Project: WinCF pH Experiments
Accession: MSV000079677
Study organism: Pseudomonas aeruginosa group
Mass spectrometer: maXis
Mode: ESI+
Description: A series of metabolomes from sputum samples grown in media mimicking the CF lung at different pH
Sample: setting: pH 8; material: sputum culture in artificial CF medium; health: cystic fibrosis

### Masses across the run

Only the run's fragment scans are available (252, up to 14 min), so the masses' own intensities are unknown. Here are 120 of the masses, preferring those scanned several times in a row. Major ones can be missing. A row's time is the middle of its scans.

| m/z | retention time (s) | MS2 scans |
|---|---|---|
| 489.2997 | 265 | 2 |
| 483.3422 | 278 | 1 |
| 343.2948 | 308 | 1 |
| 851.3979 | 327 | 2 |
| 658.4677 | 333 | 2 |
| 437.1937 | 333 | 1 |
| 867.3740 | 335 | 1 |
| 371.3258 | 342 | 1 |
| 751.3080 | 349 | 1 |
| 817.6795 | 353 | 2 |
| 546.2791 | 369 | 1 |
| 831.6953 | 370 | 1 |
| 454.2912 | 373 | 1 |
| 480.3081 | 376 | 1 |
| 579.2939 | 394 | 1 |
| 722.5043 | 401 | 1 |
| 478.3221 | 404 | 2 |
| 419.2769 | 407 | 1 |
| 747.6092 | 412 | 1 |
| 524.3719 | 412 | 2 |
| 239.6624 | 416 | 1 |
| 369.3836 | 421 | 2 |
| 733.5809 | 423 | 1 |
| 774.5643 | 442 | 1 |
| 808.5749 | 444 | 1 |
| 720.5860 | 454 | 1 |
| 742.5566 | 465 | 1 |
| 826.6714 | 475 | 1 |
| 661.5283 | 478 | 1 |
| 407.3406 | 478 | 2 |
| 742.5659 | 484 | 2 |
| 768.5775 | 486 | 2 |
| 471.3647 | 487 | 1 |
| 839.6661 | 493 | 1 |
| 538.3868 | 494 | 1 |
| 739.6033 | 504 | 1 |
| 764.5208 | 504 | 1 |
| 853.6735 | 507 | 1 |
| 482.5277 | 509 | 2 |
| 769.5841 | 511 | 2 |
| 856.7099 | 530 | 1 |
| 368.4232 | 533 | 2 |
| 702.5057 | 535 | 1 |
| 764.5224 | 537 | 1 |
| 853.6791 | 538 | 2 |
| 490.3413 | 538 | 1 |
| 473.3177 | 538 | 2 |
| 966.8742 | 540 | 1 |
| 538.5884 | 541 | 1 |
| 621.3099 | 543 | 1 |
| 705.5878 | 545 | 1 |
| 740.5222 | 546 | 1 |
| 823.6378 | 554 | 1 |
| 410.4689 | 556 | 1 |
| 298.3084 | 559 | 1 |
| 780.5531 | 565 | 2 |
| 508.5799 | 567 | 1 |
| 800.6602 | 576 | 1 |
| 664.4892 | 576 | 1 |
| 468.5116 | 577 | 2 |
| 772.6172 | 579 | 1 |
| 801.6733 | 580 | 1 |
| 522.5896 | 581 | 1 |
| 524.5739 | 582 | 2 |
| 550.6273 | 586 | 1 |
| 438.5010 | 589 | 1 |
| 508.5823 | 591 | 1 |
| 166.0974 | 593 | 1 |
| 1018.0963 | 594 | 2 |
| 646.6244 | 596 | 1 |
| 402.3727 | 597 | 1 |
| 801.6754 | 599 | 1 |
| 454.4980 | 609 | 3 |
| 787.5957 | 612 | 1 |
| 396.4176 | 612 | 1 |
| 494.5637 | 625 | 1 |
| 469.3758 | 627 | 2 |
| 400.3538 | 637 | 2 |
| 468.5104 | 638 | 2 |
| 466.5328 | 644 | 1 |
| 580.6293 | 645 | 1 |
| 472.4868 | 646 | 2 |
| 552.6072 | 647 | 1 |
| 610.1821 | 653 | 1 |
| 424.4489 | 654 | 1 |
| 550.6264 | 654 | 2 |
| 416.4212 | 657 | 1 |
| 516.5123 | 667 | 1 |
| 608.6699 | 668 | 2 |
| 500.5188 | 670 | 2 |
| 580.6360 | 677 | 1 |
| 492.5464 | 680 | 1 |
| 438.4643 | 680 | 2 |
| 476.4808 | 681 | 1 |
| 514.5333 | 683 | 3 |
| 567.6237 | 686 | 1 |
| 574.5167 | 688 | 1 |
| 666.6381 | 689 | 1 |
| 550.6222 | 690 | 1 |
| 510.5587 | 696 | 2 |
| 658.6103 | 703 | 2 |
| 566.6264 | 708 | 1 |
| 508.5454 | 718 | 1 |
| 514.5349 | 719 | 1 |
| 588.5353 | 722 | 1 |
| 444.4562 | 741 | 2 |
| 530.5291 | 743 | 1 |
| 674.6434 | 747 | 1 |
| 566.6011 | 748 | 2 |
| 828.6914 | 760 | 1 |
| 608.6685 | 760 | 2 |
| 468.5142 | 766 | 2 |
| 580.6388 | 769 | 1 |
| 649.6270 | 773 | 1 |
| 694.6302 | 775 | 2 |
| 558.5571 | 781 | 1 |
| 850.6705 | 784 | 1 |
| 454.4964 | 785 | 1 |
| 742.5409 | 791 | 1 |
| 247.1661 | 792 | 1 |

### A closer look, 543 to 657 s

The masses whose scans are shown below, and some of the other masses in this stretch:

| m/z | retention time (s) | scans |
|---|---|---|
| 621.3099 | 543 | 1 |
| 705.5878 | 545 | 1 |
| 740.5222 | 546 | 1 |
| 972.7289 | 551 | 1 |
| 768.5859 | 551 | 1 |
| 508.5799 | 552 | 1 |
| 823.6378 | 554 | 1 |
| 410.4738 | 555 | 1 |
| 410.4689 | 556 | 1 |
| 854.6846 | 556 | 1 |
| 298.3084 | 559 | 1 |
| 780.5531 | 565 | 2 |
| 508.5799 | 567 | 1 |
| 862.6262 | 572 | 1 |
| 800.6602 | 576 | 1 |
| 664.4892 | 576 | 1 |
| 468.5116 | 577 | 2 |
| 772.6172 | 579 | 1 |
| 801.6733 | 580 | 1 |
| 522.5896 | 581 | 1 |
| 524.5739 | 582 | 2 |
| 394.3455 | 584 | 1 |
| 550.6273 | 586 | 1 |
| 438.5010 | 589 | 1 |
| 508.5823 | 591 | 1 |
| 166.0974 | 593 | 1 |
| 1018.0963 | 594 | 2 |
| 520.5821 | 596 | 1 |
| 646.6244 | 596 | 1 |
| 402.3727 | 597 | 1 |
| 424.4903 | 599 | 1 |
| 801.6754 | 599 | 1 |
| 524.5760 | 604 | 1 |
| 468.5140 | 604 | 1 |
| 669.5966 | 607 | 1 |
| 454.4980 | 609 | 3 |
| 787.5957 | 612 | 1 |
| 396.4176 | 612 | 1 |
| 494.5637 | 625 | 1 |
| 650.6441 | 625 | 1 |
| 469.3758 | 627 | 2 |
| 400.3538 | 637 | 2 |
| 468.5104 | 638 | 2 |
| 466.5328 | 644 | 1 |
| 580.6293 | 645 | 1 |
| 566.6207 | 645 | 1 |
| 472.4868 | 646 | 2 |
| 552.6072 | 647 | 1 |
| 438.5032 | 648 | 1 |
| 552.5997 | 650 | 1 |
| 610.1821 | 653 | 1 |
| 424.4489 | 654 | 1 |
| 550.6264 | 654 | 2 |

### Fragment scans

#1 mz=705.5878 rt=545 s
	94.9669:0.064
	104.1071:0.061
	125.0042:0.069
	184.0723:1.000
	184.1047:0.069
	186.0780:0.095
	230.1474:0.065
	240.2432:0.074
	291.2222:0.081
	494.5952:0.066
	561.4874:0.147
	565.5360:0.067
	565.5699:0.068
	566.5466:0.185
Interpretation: Lipid: SM 34:0;O2 (C39H81N2O6P, [M+H]+).
Fragment ions:
- 104.1071: C5H14NO+
- 184.0723: C5H15NO4P+
- 566.5466: C36H72NO3+

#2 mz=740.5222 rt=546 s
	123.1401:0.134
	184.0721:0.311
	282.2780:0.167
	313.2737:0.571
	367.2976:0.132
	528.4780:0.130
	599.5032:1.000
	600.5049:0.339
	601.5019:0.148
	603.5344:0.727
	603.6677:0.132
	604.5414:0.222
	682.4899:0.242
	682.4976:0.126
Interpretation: The ion is C41H75NO8P+. (p = 0.99).
Fragment ions:
- 184.0721: C5H15NO4P+
- 282.2780: C18H36NO+
- 313.2737: C19H37O3+
- 528.4780: C35H62NO2+
- 599.5032: C39H67O4+
- 603.5344: C39H71O4+
- 682.4899: C39H71O7P+•

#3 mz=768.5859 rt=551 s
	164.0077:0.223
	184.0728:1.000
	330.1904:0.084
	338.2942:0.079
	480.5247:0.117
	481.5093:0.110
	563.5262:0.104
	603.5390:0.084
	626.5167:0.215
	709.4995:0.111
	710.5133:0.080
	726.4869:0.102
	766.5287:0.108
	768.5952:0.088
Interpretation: [M+H]+ of PC O-36:4, C44H82NO7P (rule-based lipid annotation).
Fragment ions:
- 184.0728: C5H15NO4P+
- 710.5133: C40H73NO7P+ (loss of C4H10)
- 768.5952: precursor

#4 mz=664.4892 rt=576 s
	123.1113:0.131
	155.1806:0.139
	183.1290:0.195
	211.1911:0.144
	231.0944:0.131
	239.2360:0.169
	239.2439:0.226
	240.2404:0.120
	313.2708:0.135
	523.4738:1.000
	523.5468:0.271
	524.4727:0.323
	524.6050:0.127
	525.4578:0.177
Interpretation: Level 3: PE 30:0 | C35H70NO8P | [M+H]+.
Fragment ions:
- 239.2360: C16H31O+
- 523.4738: C33H63O4+

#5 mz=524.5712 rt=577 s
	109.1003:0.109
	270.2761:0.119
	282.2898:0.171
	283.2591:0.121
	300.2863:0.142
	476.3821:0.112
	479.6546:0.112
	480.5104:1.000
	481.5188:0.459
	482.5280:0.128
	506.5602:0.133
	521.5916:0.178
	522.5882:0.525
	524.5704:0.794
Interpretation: Losses from the precursor: H2O to 506.5602.

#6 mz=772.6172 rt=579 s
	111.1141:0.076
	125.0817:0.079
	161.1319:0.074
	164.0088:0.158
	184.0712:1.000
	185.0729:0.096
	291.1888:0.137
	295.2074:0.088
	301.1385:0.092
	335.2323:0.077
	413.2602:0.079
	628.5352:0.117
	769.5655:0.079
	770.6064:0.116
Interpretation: Fragments with one fitting formula: 161.1319 C12H17+, 125.0817 C5H9N4+.

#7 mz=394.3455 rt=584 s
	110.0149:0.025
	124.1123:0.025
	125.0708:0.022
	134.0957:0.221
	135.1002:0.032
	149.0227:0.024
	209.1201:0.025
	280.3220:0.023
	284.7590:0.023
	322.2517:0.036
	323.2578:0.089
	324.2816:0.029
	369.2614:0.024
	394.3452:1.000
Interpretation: Tentative composition C28H44N+. (p = 0.57).
Fragment ions:
- 124.1123: C8H14N+
- 134.0957: C9H12N+
- 322.2517: C23H32N+ (loss of C5H12)
- 324.2816: C24H36+•
- 394.3452: precursor
Ranked candidates for C28H43N [M+H]+:
- DODPA, CC(C)(C)CC(C)(C)c1ccc(Nc2ccc(C(C)(C)CC(C)(C)C)cc2)cc1: 0.20
- none of these: 0.80

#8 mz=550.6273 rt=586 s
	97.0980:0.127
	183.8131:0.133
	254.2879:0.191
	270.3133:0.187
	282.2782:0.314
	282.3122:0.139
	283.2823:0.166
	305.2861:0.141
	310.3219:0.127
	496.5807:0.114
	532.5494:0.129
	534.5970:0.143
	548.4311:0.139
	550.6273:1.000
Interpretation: Tentative composition C38H80N+.

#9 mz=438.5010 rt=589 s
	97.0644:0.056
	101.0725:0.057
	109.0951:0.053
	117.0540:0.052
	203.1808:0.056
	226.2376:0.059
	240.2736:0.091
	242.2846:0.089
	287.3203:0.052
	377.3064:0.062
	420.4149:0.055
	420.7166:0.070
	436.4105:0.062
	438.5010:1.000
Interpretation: Tentative composition C30H64N+. A better scan would help confirm this.

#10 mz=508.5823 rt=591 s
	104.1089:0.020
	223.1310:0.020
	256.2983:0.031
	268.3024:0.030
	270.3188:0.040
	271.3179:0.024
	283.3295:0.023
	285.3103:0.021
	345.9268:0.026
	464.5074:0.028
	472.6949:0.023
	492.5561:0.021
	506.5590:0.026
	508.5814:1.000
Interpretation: Tentative composition C35H74N+.

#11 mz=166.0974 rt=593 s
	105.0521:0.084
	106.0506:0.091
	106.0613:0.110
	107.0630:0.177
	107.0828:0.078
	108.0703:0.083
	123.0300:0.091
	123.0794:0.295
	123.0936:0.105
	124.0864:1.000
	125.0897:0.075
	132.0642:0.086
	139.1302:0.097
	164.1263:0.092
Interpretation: Ion C8H12N3O+, likely [M+H]+ of C8H11N3O; structure open. (p = 0.81).
Fragment ions:
- 124.0864: C6H10N3+ (loss of C2H2O)

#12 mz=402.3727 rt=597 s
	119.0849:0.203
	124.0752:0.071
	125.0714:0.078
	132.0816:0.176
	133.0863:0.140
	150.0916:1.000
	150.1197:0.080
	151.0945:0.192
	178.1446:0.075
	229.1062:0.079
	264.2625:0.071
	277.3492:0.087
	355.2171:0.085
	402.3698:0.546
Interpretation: Tentative composition C27H48NO+. (p = 0.81).
Fragment ions:
- 119.0849: C9H11+
- 124.0752: C7H10NO+
- 132.0816: C9H10N+
- 150.0916: C9H12NO+
- 402.3698: precursor

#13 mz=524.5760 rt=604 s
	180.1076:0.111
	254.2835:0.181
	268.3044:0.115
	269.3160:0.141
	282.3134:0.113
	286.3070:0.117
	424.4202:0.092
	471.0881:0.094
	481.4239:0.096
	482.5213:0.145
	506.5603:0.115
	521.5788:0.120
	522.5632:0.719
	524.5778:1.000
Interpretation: Tentative composition C35H74NO+.

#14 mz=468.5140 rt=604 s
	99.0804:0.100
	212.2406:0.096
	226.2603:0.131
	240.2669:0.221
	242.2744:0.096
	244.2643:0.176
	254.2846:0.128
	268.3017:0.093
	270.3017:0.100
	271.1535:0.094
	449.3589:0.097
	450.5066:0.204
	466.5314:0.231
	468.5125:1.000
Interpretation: Tentative composition C31H66NO+.

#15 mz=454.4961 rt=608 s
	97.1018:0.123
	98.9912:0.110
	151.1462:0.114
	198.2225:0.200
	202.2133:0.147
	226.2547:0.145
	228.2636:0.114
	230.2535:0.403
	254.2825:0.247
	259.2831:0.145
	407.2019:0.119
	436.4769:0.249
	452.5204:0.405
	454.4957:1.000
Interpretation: The ion is C30H64NO+. A better scan would help confirm this. Much of the strong signal is not assigned to this ion.

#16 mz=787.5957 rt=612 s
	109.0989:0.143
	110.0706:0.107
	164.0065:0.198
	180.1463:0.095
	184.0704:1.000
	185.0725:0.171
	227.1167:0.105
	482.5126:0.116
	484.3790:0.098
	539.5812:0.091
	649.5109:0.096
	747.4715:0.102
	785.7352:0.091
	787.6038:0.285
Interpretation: Tentative composition C43H84N2O8P+.

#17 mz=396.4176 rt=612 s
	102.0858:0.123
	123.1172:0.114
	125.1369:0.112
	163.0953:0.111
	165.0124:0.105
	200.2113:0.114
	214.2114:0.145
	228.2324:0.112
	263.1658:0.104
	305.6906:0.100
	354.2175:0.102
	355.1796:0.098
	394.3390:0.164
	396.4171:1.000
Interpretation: Tentative composition C26H54NO+. A better scan would help confirm this.

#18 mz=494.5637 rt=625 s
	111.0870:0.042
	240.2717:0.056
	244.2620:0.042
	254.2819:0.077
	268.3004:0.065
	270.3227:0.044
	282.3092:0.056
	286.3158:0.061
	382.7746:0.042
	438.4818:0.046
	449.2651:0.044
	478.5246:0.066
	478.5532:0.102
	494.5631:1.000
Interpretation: Tentative composition C34H72N+. A better scan would help confirm this.

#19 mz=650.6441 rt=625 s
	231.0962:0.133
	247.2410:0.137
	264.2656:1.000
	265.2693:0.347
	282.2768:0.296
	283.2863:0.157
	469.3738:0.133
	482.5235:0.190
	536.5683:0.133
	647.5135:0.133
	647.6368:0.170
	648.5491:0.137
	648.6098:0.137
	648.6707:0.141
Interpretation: Tentative composition C42H84NO3+. Much of the strong signal is not assigned to this ion.

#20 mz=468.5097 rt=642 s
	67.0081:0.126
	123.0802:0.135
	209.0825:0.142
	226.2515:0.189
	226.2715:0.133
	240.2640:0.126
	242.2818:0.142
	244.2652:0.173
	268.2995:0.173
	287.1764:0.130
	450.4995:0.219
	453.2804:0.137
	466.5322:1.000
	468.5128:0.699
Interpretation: Losses from the precursor: H2O to 450.4995.

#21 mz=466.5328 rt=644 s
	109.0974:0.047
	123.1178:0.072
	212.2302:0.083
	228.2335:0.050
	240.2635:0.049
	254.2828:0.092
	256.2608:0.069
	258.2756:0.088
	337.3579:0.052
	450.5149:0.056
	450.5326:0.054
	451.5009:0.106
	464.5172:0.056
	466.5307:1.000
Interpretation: Tentative composition C32H68N+. A better scan would help confirm this.

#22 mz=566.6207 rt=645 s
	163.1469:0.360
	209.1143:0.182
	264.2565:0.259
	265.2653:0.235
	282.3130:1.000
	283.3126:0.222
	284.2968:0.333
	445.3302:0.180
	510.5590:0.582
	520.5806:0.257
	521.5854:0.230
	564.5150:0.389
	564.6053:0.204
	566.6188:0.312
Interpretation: Losses from the precursor: C2H6O to 520.5806, C4H8 to 510.5590.

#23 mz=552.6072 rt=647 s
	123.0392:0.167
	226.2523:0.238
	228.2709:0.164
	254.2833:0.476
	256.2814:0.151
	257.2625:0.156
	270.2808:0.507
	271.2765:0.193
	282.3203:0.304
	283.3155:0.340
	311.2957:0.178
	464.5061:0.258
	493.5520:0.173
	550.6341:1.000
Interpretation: Tentative composition C37H78NO+. A better scan would help confirm this. Much of the strong signal is not assigned to this ion.

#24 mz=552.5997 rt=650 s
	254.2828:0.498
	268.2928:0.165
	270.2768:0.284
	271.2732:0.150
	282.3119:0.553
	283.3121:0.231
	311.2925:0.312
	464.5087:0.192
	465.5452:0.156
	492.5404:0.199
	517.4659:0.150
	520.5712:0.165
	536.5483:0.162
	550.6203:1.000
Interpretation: Losses from the precursor: CH4O to 520.5712.

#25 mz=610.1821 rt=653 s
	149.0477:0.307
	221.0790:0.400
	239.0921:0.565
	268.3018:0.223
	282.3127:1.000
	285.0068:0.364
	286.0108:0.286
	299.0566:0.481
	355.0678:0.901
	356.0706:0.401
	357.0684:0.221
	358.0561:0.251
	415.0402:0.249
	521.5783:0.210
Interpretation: Likely siloxane background ion. A better scan would help confirm this. (p = 0.89)

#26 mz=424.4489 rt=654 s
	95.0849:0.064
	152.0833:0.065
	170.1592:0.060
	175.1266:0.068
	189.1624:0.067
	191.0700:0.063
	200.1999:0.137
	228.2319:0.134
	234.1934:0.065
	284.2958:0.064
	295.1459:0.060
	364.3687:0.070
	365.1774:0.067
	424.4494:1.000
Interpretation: Tentative composition C28H58NO+. A better scan would help confirm this.

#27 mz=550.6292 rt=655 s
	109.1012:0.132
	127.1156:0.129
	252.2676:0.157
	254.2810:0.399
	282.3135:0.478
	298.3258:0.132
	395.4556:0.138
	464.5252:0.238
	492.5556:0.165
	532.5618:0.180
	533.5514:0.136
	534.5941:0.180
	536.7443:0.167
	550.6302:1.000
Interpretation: Tentative composition C38H80N+. Much of the strong signal is not assigned to this ion.

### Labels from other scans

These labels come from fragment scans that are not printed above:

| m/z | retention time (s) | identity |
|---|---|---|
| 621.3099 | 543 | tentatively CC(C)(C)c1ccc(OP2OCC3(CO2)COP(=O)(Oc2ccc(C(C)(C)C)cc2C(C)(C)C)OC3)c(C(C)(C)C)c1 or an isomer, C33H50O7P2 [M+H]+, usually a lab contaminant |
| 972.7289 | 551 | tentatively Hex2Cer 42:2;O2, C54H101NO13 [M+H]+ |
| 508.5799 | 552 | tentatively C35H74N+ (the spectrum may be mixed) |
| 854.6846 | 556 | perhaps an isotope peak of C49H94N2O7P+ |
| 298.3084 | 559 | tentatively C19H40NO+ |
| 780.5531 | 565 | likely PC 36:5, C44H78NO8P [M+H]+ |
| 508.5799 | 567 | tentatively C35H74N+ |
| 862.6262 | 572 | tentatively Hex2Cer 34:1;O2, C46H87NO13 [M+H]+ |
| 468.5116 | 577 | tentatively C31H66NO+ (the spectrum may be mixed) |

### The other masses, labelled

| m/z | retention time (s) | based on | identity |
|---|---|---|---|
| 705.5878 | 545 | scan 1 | SM 34:0;O2, C39H81N2O6P [M+H]+ |
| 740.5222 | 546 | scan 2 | C41H75NO8P+ |
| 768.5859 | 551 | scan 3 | PC O-36:4, C44H82NO7P [M+H]+ |
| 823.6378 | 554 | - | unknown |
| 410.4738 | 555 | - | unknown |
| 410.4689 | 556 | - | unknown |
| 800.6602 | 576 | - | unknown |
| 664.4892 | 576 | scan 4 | PE 30:0, C35H70NO8P [M+H]+ |
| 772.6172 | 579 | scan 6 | unknown |
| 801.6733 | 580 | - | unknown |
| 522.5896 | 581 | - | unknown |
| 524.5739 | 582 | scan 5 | unknown |
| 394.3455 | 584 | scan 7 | tentatively C28H44N+ |
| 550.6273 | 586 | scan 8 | tentatively C38H80N+ |
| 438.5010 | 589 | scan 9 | tentatively C30H64N+ |
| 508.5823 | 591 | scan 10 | tentatively C35H74N+ |
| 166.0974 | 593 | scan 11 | probably C8H11N3O [M+H]+ |
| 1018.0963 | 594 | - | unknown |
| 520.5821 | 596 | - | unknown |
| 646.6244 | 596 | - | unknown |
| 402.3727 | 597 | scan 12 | tentatively C27H48NO+ |
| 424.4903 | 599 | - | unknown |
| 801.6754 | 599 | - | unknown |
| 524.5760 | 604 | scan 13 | tentatively C35H74NO+ |
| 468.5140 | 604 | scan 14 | tentatively C31H66NO+ |
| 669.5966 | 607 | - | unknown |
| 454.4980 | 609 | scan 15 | probably C30H64NO+ (the spectrum may be mixed) |
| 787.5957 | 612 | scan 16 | tentatively C43H84N2O8P+ |
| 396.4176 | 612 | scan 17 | tentatively C26H54NO+ |
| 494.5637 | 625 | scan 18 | tentatively C34H72N+ |
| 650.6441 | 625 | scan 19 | tentatively C42H84NO3+ (the spectrum may be mixed) |
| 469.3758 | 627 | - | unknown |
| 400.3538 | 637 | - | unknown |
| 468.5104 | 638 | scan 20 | unknown |
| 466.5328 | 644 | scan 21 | tentatively C32H68N+ |
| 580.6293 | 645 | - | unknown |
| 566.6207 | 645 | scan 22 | unknown |
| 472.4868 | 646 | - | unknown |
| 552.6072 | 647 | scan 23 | tentatively C37H78NO+ (the spectrum may be mixed) |
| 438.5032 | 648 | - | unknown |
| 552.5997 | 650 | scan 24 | unknown |
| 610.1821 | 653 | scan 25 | probably a siloxane background ion |
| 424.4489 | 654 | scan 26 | tentatively C28H58NO+ |
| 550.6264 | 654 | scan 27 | tentatively C38H80N+ (the spectrum may be mixed) |